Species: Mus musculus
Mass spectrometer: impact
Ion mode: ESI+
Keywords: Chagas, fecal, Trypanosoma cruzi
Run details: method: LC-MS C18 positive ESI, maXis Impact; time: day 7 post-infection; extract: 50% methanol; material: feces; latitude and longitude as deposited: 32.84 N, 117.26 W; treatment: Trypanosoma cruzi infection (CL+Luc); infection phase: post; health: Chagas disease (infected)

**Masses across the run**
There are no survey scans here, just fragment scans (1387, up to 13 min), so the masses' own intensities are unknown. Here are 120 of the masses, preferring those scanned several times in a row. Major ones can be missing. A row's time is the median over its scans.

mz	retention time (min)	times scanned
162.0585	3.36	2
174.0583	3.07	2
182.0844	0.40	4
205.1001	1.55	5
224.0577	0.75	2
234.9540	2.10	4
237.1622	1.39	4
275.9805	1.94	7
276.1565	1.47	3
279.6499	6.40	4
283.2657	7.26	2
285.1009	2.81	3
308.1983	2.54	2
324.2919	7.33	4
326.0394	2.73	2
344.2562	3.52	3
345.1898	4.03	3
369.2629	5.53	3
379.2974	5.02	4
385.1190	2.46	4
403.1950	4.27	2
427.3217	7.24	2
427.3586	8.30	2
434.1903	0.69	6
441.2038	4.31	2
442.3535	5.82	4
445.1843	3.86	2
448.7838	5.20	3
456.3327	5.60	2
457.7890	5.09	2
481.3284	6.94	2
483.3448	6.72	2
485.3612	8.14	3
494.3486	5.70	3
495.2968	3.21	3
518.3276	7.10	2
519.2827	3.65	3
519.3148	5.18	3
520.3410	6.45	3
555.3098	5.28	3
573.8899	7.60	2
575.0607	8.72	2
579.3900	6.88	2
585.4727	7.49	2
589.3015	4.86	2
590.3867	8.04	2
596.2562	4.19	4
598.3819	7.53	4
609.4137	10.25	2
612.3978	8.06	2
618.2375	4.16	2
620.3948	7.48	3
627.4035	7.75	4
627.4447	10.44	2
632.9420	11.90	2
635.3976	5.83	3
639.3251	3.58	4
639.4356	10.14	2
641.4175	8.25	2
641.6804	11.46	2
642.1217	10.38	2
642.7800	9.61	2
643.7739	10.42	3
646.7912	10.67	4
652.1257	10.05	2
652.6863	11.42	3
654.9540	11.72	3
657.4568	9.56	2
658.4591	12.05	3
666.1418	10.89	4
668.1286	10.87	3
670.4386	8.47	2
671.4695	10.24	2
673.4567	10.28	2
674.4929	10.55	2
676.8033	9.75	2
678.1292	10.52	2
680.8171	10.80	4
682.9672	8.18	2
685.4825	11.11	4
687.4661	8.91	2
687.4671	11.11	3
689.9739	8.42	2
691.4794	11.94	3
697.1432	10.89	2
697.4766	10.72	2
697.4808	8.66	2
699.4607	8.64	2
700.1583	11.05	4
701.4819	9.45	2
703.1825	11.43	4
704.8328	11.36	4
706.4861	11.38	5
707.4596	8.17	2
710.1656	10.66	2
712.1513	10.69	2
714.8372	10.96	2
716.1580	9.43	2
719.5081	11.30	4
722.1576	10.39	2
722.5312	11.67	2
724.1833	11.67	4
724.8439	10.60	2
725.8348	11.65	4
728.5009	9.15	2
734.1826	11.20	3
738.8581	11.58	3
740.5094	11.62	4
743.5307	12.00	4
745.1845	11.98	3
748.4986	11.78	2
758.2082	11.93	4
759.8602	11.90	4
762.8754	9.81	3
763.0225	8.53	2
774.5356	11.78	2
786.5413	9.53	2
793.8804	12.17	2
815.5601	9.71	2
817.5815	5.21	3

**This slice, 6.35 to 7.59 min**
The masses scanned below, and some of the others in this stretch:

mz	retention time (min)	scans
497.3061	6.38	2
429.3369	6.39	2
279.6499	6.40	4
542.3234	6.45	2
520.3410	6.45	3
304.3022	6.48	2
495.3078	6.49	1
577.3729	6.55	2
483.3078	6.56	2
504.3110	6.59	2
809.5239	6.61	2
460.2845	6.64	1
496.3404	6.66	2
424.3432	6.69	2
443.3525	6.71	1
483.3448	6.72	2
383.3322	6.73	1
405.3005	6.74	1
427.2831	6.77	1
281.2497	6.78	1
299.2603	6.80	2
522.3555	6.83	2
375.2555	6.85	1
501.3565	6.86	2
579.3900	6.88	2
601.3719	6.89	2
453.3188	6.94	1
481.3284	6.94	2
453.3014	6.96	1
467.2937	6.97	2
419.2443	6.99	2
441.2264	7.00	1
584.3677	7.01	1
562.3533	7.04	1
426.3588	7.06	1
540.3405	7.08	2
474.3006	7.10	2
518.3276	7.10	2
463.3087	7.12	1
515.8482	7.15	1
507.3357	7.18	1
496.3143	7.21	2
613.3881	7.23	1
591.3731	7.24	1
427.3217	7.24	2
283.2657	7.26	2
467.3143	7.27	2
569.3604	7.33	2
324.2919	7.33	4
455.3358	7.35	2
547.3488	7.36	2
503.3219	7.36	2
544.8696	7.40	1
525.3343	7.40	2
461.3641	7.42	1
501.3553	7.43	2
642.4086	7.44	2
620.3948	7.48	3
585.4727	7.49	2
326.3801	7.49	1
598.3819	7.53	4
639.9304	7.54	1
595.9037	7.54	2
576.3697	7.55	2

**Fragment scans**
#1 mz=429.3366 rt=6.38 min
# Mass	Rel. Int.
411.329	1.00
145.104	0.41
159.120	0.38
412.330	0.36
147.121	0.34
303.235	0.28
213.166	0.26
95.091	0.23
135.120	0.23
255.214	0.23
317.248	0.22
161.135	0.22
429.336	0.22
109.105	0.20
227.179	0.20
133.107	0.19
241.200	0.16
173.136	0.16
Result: Tentatively CC(CCCC(C)C1CCC2C3C(O)CC4CC(O)CCC4(C)C3CC(O)C12C)CC(=O)O or a related isomer (C28H48O5, [M+H-2H2O]+). Class: Steroids and steroid derivatives.
Assigned peaks:
  429.336 = C28H45O3+ (precursor)
  411.329 = C28H43O2+
  317.248 = C21H33O2+
  303.235 = C20H31O2+
  255.214 = C19H27+
  241.200 = C18H25+
  213.166 = C16H21+
  161.135 = C12H17+
  159.120 = C12H15+
  145.104 = C11H13+

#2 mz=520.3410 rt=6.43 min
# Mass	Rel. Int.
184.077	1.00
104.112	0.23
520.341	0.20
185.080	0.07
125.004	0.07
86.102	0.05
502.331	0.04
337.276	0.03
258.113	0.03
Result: Ion C26H51NO7P+, likely [M+H]+ of C26H50NO7P; structure open. Class: Glycerophospholipids.
Assigned peaks:
  520.341 = C26H51NO7P+ (precursor)
  502.331 = C26H49NO6P+

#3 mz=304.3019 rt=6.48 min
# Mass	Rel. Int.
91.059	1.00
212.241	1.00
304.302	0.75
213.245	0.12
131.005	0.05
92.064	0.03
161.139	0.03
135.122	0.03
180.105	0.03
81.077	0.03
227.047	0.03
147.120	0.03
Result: Composition C21H38N+; not identified further. A better scan would help confirm this.

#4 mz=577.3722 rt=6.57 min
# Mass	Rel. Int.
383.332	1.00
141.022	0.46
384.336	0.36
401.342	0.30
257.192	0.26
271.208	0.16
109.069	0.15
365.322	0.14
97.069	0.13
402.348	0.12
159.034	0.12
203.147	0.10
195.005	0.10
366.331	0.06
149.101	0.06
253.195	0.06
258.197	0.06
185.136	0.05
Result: Ion C33H53O8+, likely [M+H]+ of C33H52O8; structure open. Class: Steroids and steroid derivatives.
Assigned peaks:
  401.342 = C27H45O2+
  383.332 = C27H43O+
  365.322 = C27H41+
  271.208 = C19H27O+
  257.192 = C18H25O+
  203.147 = C14H19O+

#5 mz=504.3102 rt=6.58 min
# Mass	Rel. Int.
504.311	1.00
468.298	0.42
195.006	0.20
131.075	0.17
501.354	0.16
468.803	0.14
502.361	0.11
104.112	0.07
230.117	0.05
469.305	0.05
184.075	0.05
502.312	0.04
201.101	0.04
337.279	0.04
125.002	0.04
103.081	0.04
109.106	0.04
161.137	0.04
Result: Ion formula probably C25H47NO7P+. Possibly formed in the source.

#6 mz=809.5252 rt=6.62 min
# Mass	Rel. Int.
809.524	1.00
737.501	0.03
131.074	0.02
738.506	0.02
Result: Ion formula probably C39H78NaO15+. This ion alone may not settle the call.

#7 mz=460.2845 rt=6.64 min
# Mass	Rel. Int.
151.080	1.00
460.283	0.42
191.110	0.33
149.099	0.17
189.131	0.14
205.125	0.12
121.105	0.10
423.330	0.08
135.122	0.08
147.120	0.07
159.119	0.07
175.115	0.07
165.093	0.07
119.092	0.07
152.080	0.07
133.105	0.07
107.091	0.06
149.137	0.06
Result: No annotation.

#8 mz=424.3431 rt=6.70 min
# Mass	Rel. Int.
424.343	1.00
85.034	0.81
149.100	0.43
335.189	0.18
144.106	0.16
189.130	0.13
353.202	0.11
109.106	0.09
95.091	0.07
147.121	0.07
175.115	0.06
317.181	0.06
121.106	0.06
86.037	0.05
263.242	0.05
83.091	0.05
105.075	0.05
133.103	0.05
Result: Ion formula probably C25H46NO4+. A better scan would help confirm this. Some main peaks are unassigned, so the spectrum may be mixed.

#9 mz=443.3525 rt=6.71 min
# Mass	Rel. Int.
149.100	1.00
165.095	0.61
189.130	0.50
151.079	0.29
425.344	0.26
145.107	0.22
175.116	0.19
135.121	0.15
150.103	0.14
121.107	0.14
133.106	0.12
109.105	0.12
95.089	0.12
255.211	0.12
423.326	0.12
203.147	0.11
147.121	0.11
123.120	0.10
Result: Ion formula probably C29H47O3+. A better scan would help confirm this. Some main peaks are unassigned, so the spectrum may be mixed.

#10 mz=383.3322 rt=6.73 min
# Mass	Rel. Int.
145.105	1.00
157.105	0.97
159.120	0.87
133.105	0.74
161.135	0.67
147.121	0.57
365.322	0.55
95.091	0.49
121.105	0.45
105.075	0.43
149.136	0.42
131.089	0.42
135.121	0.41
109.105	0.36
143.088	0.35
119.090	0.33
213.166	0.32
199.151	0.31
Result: Composition C27H43O+; not identified further. Some main peaks are unassigned, so the spectrum may be mixed.

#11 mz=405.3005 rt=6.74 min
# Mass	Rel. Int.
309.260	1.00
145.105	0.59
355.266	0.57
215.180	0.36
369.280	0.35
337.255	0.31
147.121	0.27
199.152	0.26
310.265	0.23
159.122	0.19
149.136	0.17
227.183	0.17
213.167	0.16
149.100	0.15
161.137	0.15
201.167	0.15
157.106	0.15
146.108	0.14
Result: Tentatively methyl (3alpha)-3-hydroxy-12-oxocholan-24-oate, COC(=O)CCC(C)C1CCC2C3CCC4CC(O)CCC4(C)C3CC(=O)C12C (C25H40O4, [M+H]+). Class: Steroids and steroid derivatives.
Possible structures for C25H40O4 [M+H]+ (probability):
  methyl (3alpha)-3-hydroxy-12-oxocholan-24-oate, COC(=O)CCC(C)C1CCC2C3CCC4CC(O)CCC4(C)C3CC(=O)C12C, p=0.52
  COC1CCC2(C)C(CCC3C2CC(=O)C2(C)C(C(C)CCC(=O)O)CCC32)C1, p=0.09
  COC(=O)CCC(C)C1CCC2C3CCC4CCCCC4(C)C3C(O)C(=O)C12C, p=0.08
  COC(=O)CCC(C)C1CCC2C3C(=O)CC4CC(O)CCC4(C)C3CCC12C, p=0.04
  something else, p=0.27
Assigned peaks:
  369.280 = C25H37O2+
  355.266 = C24H35O2+
  337.255 = C24H33O+
  309.260 = C23H33+
  227.183 = C17H23+
  215.180 = C16H23+
  213.167 = C16H21+
  201.167 = C15H21+
  199.152 = C15H19+

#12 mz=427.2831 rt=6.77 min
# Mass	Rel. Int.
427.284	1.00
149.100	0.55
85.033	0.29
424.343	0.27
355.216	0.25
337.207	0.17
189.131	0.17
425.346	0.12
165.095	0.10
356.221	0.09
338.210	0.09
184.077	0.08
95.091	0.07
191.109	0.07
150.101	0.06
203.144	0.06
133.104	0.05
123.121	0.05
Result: Elutes with scan 11, and together they fit one molecule, C25H40O4, as [M+H]+ there and [M+Na]+ here. That would make the ion C25H40NaO4+.

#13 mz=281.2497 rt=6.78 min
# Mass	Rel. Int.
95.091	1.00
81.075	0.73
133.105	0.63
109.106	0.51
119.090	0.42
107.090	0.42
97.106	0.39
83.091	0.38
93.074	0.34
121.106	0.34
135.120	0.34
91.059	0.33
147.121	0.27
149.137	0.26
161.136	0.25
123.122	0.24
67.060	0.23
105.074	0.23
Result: Composition C18H33O2+; not identified further. Some main peaks are unassigned, so the spectrum may be mixed.

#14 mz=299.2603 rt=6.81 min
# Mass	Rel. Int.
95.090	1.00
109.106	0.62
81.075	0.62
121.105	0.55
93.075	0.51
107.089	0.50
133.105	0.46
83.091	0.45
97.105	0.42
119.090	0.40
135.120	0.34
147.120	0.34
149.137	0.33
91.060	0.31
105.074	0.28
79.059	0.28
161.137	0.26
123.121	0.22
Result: Composition C18H35O3+; not identified further. A better scan would help confirm this. Some main peaks are unassigned, so the spectrum may be mixed.

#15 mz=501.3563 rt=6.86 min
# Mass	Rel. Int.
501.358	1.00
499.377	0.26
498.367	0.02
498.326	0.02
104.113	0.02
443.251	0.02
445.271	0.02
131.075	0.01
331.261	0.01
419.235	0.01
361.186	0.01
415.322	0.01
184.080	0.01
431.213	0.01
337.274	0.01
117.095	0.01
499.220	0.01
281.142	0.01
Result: Composition C29H50NaO5+; not identified further. This ion alone may not settle the call.

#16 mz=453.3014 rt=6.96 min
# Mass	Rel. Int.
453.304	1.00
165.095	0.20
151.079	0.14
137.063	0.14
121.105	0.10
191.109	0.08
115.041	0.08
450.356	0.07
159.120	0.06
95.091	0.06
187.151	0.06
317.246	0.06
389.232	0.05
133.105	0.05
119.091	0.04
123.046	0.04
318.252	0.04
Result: Ion formula probably C27H42NaO4+. This ion alone may not settle the call.

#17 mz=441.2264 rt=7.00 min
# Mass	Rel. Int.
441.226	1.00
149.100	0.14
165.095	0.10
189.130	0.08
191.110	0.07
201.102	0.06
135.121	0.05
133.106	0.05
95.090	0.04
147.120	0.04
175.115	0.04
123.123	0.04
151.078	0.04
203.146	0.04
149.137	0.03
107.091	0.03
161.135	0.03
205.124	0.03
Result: Composition C24H34NaO6+; not identified further. A better scan would help confirm this.

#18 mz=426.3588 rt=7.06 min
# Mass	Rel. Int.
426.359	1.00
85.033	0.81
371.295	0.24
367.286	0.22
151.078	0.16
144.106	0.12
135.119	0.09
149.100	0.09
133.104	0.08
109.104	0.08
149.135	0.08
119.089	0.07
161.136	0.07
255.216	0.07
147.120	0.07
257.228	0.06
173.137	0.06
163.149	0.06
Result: Composition C25H48NO4+; not identified further.

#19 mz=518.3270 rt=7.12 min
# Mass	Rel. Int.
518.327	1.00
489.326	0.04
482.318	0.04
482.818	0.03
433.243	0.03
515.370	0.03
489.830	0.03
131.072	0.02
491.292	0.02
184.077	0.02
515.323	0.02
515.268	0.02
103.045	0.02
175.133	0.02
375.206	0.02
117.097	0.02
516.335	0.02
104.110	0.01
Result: Ion formula probably C26H49NO7P+. A better scan would help confirm this.

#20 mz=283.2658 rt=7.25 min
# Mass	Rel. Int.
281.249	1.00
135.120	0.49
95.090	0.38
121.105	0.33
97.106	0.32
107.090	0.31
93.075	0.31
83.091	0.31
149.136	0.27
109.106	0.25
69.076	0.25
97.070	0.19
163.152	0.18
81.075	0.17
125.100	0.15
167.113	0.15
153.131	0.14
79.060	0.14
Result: Ion formula probably C18H35O2+. Some main peaks are unassigned, so the spectrum may be mixed.

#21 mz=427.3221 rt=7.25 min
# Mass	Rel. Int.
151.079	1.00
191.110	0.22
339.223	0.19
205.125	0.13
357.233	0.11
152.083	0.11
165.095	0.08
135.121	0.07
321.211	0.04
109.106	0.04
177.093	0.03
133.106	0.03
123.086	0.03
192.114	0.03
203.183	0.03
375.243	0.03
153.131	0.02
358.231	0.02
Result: Ion C28H43O3+, likely [M+H]+ of C28H42O3; structure open. Some main peaks are unassigned, so the spectrum may be mixed.

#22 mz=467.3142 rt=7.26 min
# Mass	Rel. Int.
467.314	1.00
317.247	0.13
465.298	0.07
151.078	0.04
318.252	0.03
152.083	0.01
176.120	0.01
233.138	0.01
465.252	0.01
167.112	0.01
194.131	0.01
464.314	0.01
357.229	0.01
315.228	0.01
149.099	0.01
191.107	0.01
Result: Ion formula probably C28H44NaO4+. A better scan would help confirm this.
Assigned peaks:
  467.314 = C28H44NaO4+ (precursor)
  317.247 = C19H34NaO2+
  151.078 = C9H11O2+
  149.099 = C10H13O+

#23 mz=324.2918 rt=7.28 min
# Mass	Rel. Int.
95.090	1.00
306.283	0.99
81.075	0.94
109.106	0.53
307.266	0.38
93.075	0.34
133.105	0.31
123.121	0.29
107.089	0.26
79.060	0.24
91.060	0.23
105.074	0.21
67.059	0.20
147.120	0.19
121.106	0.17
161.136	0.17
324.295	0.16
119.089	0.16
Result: Ion formula probably C20H38NO2+. A better scan would help confirm this. Some main peaks are unassigned, so the spectrum may be mixed.

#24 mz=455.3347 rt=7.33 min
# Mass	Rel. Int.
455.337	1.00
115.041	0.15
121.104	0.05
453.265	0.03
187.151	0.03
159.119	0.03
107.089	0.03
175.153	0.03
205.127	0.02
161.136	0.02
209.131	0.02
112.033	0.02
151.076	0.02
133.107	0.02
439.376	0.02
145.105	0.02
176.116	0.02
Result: Ion formula probably C24H48NaO6+. A better scan would help confirm this.

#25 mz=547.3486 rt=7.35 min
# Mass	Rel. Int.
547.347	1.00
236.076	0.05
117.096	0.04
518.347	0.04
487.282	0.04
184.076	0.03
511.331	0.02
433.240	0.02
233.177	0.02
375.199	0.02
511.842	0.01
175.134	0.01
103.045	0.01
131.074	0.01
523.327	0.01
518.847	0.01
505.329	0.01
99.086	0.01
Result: Neutral losses: 2 H2O to 511.331.

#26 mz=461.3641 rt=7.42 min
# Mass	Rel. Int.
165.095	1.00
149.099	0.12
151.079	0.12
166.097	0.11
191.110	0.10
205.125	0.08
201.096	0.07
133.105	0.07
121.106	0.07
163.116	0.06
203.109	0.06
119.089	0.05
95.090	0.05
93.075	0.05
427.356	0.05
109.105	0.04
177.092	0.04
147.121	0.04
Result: Composition C29H49O4+; not identified further. A better scan would help confirm this. Some main peaks are unassigned, so the spectrum may be mixed.

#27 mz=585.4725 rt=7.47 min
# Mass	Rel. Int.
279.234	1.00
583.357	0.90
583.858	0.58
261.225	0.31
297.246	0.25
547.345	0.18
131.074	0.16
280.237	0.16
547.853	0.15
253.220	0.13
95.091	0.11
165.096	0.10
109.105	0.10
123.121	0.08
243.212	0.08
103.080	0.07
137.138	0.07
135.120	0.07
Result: Ion formula probably C34H65O7+. A better scan would help confirm this.

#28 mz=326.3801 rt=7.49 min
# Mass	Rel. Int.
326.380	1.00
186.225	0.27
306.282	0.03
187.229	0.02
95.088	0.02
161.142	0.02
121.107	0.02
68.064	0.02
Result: Tentatively Didecyl-dimethylammonium, CCCCCCCCCC[N+](C)(C)CCCCCCCCCC or a related isomer (C22H48N, [M]+). Class: Organonitrogen compounds.
Assigned peaks:
  326.380 = C22H48N+ (precursor)
  186.225 = C12H28N+

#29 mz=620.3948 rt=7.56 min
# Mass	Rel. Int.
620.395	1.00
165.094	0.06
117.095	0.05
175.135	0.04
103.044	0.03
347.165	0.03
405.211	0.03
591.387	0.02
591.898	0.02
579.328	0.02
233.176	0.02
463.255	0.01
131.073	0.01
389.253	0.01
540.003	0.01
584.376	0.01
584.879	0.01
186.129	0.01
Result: Neutral losses: 2 H2O to 584.376.

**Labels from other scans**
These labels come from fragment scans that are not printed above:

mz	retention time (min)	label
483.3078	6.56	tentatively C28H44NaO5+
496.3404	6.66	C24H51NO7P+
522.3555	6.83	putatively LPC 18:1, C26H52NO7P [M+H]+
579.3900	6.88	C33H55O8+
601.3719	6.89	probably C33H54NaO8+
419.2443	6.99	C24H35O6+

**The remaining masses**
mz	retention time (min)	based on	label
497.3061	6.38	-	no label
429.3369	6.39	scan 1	tentatively CC(CCCC(C)C1CCC2C3C(O)CC4CC(O)CCC4(C)C3CC(O)C12C)CC(=O)O or an isomer, C28H48O5 [M+H-2H2O]+
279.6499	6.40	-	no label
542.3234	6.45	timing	probably [M+Na]+ of the molecule that gives 520.3410 (C26H50NO7P)
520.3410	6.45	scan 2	probably C26H50NO7P [M+H]+
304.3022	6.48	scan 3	probably C21H38N+
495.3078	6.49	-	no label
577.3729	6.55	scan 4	probably C33H52O8 [M+H]+
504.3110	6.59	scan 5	tentatively C25H47NO7P+
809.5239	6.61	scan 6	tentatively C39H78NaO15+
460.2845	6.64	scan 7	no label
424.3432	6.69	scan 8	tentatively C25H46NO4+ (the spectrum may be mixed)
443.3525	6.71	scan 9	tentatively C29H47O3+ (the spectrum may be mixed)
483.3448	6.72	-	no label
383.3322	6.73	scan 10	probably C27H43O+ (the spectrum may be mixed)
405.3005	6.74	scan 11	tentatively methyl (3alpha)-3-hydroxy-12-oxocholan-24-oate, C25H40O4 [M+H]+
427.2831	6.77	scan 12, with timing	probably [M+Na]+ of the molecule that gives 405.3005 (C25H40O4)
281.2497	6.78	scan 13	probably C18H33O2+ (the spectrum may be mixed)
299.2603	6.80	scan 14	probably C18H35O3+ (the spectrum may be mixed)
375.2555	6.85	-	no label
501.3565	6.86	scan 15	probably C29H50NaO5+
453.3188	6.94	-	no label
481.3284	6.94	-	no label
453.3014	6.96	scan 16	tentatively C27H42NaO4+
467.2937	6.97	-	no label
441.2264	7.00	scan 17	probably C24H34NaO6+
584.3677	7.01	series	likely a PEG-type polymer or detergent, in a series with steps of C2H4O
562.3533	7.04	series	likely a PEG-type polymer or detergent, in a series with steps of C2H4O
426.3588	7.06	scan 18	probably C25H48NO4+
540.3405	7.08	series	likely a PEG-type polymer or detergent, in a series with steps of C2H4O
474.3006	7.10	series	likely a PEG-type polymer or detergent, in a series with steps of C2H4O
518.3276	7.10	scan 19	tentatively C26H49NO7P+, in a PEG-type series, so probably a contaminant
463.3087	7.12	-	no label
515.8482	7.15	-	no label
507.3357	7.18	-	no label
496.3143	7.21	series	likely a PEG-type polymer or detergent, in a series with steps of C2H4O
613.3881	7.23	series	likely a PEG-type polymer or detergent, in a series with steps of C2H4O
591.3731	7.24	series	likely a PEG-type polymer or detergent, in a series with steps of C2H4O
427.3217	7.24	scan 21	probably C28H42O3 [M+H]+ (the spectrum may be mixed)
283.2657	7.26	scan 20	tentatively C18H35O2+ (the spectrum may be mixed)
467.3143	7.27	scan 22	tentatively C28H44NaO4+
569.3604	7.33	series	likely a PEG-type polymer or detergent, in a series with steps of C2H4O
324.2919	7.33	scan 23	tentatively C20H38NO2+ (the spectrum may be mixed)
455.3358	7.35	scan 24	tentatively C24H48NaO6+
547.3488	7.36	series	likely a PEG-type polymer or detergent, in a series with steps of C2H4O
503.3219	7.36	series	likely a PEG-type polymer or detergent, in a series with steps of C2H4O
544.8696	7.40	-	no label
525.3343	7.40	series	likely a PEG-type polymer or detergent, in a series with steps of C2H4O
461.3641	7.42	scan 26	probably C29H49O4+ (the spectrum may be mixed)
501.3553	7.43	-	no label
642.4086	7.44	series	likely a PEG-type polymer or detergent, in a series with steps of C2H4O
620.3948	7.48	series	likely a PEG-type polymer or detergent, in a series with steps of C2H4O
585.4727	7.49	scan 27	tentatively C34H65O7+
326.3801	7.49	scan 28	tentatively Didecyl-dimethylammonium or an isomer, C22H48N [M]+, usually a lab contaminant
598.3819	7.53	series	likely a PEG-type polymer or detergent, in a series with steps of C2H4O
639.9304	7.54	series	likely a PEG-type polymer or detergent, in a series with steps of C2H4O
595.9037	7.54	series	likely a PEG-type polymer or detergent, in a series with steps of C2H4O
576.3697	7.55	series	likely a PEG-type polymer or detergent, in a series with steps of C2H4O

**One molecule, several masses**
- At 6.45 min, 2 masses probably come from one molecule, C26H50NO7P: 520.3410 [M+H]+ and 542.3234 [M+Na]+.
- At 6.74 min, 2 masses probably come from one molecule, tentatively methyl (3alpha)-3-hydroxy-12-oxocholan-24-oate (C25H40O4): 405.3005 [M+H]+ and 427.2831 [M+Na]+.